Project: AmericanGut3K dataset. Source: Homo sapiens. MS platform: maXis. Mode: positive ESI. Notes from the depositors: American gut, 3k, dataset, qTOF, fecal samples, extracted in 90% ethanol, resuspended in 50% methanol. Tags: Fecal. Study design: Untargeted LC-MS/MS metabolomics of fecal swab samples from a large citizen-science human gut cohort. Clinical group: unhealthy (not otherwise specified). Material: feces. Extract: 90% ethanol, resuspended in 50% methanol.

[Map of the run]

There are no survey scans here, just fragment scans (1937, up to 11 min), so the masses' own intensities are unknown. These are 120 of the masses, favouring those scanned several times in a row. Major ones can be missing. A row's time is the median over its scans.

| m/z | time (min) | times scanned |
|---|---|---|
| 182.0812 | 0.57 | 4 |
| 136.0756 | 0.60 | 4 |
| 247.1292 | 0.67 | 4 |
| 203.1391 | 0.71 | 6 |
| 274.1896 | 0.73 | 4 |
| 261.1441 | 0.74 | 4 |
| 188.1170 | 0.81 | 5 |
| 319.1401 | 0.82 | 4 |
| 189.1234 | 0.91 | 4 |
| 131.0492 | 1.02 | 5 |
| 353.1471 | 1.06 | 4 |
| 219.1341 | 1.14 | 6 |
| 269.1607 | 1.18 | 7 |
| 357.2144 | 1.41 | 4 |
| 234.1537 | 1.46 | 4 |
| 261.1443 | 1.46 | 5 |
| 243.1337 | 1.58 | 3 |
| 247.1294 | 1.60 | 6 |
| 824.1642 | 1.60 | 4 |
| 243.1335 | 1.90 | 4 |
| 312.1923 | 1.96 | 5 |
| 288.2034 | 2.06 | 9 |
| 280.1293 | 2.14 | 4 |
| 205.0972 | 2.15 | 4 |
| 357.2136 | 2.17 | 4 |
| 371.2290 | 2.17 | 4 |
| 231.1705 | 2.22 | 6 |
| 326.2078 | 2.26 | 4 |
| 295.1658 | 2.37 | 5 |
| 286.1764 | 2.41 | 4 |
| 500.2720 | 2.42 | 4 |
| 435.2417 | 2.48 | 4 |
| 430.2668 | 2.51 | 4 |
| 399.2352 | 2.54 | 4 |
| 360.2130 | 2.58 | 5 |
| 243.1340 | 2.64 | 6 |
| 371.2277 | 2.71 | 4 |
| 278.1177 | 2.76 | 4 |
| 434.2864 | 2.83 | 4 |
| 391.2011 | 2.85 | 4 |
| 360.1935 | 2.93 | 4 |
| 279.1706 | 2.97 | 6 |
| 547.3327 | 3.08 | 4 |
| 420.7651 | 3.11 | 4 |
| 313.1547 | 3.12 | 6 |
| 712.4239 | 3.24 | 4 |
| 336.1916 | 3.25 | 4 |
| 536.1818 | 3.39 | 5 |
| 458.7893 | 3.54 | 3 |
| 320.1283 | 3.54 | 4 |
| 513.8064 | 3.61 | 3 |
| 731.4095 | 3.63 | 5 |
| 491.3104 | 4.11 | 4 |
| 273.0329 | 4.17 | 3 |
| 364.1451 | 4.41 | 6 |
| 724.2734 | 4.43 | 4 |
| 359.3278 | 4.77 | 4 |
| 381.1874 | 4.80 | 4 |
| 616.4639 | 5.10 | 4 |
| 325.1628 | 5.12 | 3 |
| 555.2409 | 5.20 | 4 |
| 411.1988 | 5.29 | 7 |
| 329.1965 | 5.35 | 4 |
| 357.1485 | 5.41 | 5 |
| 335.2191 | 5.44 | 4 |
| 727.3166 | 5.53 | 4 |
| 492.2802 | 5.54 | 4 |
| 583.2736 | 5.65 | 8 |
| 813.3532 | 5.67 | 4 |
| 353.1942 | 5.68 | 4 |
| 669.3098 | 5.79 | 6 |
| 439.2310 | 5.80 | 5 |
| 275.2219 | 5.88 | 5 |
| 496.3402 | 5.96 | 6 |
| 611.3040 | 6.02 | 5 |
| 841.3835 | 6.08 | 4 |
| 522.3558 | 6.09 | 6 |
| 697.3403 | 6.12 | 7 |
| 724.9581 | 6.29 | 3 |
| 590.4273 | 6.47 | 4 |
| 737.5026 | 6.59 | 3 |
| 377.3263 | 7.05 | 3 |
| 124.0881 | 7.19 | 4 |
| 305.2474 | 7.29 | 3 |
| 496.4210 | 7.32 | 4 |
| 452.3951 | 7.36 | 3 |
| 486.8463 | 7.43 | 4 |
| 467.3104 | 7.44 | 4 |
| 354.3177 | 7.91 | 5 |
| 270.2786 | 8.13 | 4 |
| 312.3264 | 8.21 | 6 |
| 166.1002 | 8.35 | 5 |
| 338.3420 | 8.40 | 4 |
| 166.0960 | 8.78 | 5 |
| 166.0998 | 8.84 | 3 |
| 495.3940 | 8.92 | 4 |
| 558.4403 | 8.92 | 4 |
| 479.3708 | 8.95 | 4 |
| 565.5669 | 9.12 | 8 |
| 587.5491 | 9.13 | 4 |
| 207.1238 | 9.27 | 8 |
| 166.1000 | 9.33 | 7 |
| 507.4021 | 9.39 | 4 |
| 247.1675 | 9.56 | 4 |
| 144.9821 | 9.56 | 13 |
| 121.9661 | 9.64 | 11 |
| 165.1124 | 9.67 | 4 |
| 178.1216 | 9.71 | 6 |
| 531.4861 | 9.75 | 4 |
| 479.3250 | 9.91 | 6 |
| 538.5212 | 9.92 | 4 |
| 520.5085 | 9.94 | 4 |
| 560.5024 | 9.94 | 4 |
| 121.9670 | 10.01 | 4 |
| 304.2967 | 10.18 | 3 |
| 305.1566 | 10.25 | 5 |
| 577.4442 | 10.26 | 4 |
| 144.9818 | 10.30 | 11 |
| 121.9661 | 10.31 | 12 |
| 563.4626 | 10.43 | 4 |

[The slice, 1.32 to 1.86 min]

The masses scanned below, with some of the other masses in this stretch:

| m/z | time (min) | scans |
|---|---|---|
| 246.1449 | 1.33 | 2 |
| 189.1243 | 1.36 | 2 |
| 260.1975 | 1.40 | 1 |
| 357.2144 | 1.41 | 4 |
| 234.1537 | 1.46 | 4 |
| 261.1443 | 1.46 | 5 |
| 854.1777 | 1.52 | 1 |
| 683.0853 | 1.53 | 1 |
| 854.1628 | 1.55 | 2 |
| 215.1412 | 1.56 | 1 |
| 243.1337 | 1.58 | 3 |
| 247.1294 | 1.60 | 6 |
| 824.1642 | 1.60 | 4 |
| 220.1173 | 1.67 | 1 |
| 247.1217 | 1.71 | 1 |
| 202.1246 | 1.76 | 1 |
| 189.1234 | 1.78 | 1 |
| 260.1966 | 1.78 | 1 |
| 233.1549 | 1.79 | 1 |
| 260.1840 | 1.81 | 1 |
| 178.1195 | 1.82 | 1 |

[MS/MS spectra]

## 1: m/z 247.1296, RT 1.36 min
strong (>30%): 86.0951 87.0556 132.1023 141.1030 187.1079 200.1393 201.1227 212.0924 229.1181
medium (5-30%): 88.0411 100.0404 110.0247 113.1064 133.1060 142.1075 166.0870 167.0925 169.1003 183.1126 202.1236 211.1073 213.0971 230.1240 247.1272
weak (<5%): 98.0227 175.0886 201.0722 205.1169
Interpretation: Tentatively aspartylleucine, CC(C)CC(NC(=O)C(N)CC(=O)O)C(=O)O or a related isomer (C10H18N2O5, [M+H]+). Class: Carboxylic acids and derivatives.
Annotated peaks: 247.1272 = C10H19N2O5+ (precursor) | 229.1181 = C10H17N2O4+ loss of H2O | 212.0924 = C10H14NO4+ loss of H2O + NH3 | 211.1073 = C10H15N2O3+ loss of 2 H2O | 201.1227 = C9H17N2O3+ loss of CH2O2 | 187.1079 = C8H15N2O3+ loss of C2H4O2 | 183.1126 = C9H15N2O2+ loss of CH2O2 + H2O | 166.0870 = C9H12NO2+ | 141.1030 = C7H13N2O+ | 132.1023 = C6H14NO2+ | 110.0247 = C5H4NO2+ | 100.0404 = C4H6NO2+ | 87.0556 = C3H7N2O+

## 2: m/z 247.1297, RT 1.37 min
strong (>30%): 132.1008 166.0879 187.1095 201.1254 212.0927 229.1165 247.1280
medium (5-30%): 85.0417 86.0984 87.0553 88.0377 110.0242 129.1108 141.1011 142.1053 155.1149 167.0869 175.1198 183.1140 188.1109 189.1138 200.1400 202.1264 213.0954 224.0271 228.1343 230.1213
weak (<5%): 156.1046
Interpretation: Tentative composition C10H19N2O5+. This scan alone may not settle the call.

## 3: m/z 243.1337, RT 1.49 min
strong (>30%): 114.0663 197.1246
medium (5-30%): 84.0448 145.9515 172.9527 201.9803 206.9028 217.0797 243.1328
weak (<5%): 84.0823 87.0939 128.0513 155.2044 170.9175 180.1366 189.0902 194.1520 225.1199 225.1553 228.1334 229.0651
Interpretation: Tentative composition C11H19N2O4+. This scan alone may not settle the call.

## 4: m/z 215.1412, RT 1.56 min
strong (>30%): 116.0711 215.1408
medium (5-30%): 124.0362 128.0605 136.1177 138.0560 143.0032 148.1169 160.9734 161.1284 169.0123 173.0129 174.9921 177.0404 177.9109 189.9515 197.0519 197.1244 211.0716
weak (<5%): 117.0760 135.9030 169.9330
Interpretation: Fragments with one fitting formula: 116.0711 C5H10NO2+.

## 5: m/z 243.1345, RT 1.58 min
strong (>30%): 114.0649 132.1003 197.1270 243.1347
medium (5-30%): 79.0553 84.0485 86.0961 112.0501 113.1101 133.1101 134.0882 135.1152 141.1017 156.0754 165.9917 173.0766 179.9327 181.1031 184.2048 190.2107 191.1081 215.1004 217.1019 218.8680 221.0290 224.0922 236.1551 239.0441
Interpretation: C11H19N2O4+; most likely C11H18N2O4 as [M+H]+. No structure assigned.

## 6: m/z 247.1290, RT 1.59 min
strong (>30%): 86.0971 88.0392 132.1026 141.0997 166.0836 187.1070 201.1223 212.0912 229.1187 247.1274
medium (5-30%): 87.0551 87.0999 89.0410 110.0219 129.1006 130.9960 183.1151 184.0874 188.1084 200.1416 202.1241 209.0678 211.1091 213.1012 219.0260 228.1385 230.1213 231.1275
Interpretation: C10H18N2O5, [M+H]+: aspartylleucine or an isomer (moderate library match). C(=O)(O)CC(N)C(=O)NC(CC(C)C)C(=O)O.
Annotated peaks: 247.1274 = C10H19N2O5+ (precursor) | 229.1187 = C10H17N2O4+ loss of H2O | 212.0912 = C10H14NO4+ loss of H2O + NH3 | 201.1223 = C9H17N2O3+ loss of CH2O2 | 187.1070 = C8H15N2O3+ loss of C2H4O2 | 132.1026 = C6H14NO2+ | 88.0392 = C3H6NO2+ | 87.0551 = C3H7N2O+ | 86.0971 = C5H12N+

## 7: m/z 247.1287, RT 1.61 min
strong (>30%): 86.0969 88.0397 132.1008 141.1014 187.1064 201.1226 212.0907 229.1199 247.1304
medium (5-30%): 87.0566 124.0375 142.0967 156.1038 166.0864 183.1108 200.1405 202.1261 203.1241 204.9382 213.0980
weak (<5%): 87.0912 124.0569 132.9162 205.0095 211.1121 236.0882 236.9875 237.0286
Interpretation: Tentatively aspartylleucine, CC(C)CC(NC(=O)C(N)CC(=O)O)C(=O)O or a related isomer (C10H18N2O5, [M+H]+). Class: Carboxylic acids and derivatives.
Annotated peaks: 247.1304 = C10H19N2O5+ (precursor) | 229.1199 = C10H17N2O4+ loss of H2O | 212.0907 = C10H14NO4+ loss of H2O + NH3 | 201.1226 = C9H17N2O3+ loss of CH2O2 | 166.0864 = C9H12NO2+ | 141.1014 = C7H13N2O+ | 88.0397 = C3H6NO2+ | 87.0912 = C4H11N2+ | 86.0969 = C5H12N+

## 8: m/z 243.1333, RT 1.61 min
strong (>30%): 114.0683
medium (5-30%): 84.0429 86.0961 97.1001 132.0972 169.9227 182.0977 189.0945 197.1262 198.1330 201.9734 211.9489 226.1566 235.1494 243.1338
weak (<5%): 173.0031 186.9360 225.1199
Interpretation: Tentative composition C11H19N2O4+. Class: Carboxylic acids and derivatives.
Annotated peaks: 243.1338 = C11H19N2O4+ (precursor) | 86.0961 = C5H12N+
Candidates for C11H18N2O4 [M+H]+, with the chance of each: Pyroglutamylleucine, CC(C)CC(NC(=O)C1CCC(=O)N1)C(=O)O 34% | PyroglutamylIsoleucine, CCC(C)C(NC(=O)C1CCC(=O)N1)C(=O)O 4% | something else 62%

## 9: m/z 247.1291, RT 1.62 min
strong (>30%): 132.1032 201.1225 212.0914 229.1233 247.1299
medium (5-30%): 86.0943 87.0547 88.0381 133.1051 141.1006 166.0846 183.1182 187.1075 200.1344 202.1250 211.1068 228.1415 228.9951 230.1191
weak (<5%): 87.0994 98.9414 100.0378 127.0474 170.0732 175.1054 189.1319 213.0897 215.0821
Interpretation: Tentative composition C10H19N2O5+. This scan alone may not settle the call.

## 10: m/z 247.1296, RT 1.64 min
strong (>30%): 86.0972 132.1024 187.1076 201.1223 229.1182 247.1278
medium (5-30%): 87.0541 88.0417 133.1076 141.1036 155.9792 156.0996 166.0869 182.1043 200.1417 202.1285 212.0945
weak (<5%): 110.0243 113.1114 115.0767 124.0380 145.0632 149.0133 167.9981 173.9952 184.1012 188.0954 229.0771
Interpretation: Tentatively aspartylleucine, CC(C)CC(NC(=O)C(N)CC(=O)O)C(=O)O or a related isomer (C10H18N2O5, [M+H]+). Class: Carboxylic acids and derivatives.
Annotated peaks: 247.1278 = C10H19N2O5+ (precursor) | 229.1182 = C10H17N2O4+ loss of H2O | 201.1223 = C9H17N2O3+ loss of CH2O2 | 187.1076 = C8H15N2O3+ loss of C2H4O2 | 166.0869 = C9H12NO2+ | 132.1024 = C6H14NO2+ | 110.0243 = C5H4NO2+ | 86.0972 = C5H12N+

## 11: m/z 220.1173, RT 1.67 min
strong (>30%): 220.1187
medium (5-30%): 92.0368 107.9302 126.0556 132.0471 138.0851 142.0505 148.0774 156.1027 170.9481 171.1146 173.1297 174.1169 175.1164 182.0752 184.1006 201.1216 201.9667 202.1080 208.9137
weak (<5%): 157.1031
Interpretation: Tentative composition C9H18NO5+.

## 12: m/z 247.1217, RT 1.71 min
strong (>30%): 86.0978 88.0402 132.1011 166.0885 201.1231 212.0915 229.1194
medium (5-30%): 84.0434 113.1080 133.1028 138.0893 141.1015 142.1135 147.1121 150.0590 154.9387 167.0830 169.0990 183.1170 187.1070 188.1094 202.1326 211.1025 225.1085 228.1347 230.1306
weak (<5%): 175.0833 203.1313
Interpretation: Fragments with one fitting formula: 147.1121 C6H15N2O2+, 113.1080 C6H13N2+, 88.0402 C3H6NO2+.

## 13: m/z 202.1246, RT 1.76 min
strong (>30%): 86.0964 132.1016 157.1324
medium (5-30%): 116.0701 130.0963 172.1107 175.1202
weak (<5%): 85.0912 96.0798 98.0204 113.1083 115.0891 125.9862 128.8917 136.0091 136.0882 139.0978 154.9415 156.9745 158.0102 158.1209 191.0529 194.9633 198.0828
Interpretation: Fragments with one fitting formula: 86.0964 C5H12N+. Commonly read as 86.0964 (leucine or isoleucine immonium), though other structures fit.

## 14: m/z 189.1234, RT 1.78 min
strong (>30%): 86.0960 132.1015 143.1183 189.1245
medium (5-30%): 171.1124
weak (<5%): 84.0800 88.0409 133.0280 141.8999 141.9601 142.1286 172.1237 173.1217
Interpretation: C8H17N2O3+; most likely C8H16N2O3 as [M+H]+. No structure assigned. Class: Carboxylic acids and derivatives.
Annotated peaks: 189.1245 = C8H17N2O3+ (precursor) | 171.1124 = C8H15N2O2+ loss of H2O | 143.1183 = C7H15N2O+ loss of CH2O2 | 132.1015 = C6H14NO2+ loss of C2H3NO | 86.0960 = C5H12N+
Candidates for C8H16N2O3 [M+H]+, with the chance of each: Gly-Ile, CCC(C)C(NC(=O)CN)C(=O)O 15% | Gly-Leu, CC(C)CC(NC(=O)CN)C(=O)O 12% | something else 73%

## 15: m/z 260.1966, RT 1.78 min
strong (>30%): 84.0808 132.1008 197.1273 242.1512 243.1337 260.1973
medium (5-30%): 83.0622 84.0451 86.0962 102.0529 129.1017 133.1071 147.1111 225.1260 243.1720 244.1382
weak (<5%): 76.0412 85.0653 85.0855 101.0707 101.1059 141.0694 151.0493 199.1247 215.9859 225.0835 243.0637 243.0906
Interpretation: Fragments with one fitting formula: 86.0962 C5H12N+, 84.0808 C5H10N+, 84.0451 C4H6NO+. Commonly read as 84.0808 (lysine or pipecolate immonium), 84.0451 (glutamate or glutamine fragment), though other structures fit.

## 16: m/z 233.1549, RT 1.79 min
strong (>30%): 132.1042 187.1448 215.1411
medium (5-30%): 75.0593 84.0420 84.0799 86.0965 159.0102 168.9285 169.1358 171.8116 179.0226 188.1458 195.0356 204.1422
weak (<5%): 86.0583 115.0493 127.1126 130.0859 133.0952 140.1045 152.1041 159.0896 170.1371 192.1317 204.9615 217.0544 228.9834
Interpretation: Unassigned.

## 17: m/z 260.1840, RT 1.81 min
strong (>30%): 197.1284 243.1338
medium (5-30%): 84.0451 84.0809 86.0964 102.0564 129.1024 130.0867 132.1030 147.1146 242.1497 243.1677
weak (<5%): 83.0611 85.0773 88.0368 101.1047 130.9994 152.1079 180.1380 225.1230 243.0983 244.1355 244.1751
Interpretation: Fragments with one fitting formula: 86.0964 C5H12N+, 84.0809 C5H10N+. Commonly read as 86.0964 (leucine or isoleucine immonium), 84.0809 (lysine or pipecolate immonium), though other structures fit.

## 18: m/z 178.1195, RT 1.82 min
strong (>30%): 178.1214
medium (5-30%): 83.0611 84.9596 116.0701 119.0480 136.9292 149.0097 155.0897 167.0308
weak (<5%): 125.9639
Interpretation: Tentative composition C9H17NNaO+. This scan alone may not settle the call.

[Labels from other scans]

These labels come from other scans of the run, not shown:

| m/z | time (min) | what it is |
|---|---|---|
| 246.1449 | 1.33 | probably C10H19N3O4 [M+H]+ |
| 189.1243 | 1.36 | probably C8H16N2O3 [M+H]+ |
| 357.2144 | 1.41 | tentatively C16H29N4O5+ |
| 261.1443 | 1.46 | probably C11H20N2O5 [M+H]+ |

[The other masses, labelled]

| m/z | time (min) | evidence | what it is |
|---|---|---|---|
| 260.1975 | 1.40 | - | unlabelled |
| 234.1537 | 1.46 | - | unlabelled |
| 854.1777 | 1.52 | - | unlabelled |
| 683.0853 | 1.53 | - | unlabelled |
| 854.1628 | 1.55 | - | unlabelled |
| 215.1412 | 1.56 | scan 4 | unlabelled |
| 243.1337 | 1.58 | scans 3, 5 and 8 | probably C11H18N2O4 [M+H]+ |
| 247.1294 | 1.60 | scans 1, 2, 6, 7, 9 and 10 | tentatively aspartylleucine or an isomer, C10H18N2O5 [M+H]+ |
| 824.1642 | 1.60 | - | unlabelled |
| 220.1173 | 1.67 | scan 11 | tentatively C9H18NO5+ |
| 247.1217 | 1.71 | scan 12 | unlabelled |
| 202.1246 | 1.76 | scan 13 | unlabelled |
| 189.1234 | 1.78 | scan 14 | probably C8H16N2O3 [M+H]+ |
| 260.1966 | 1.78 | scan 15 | unlabelled |
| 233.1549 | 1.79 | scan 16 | unlabelled |
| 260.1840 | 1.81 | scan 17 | unlabelled |
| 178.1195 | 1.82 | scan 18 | tentatively C9H17NNaO+ |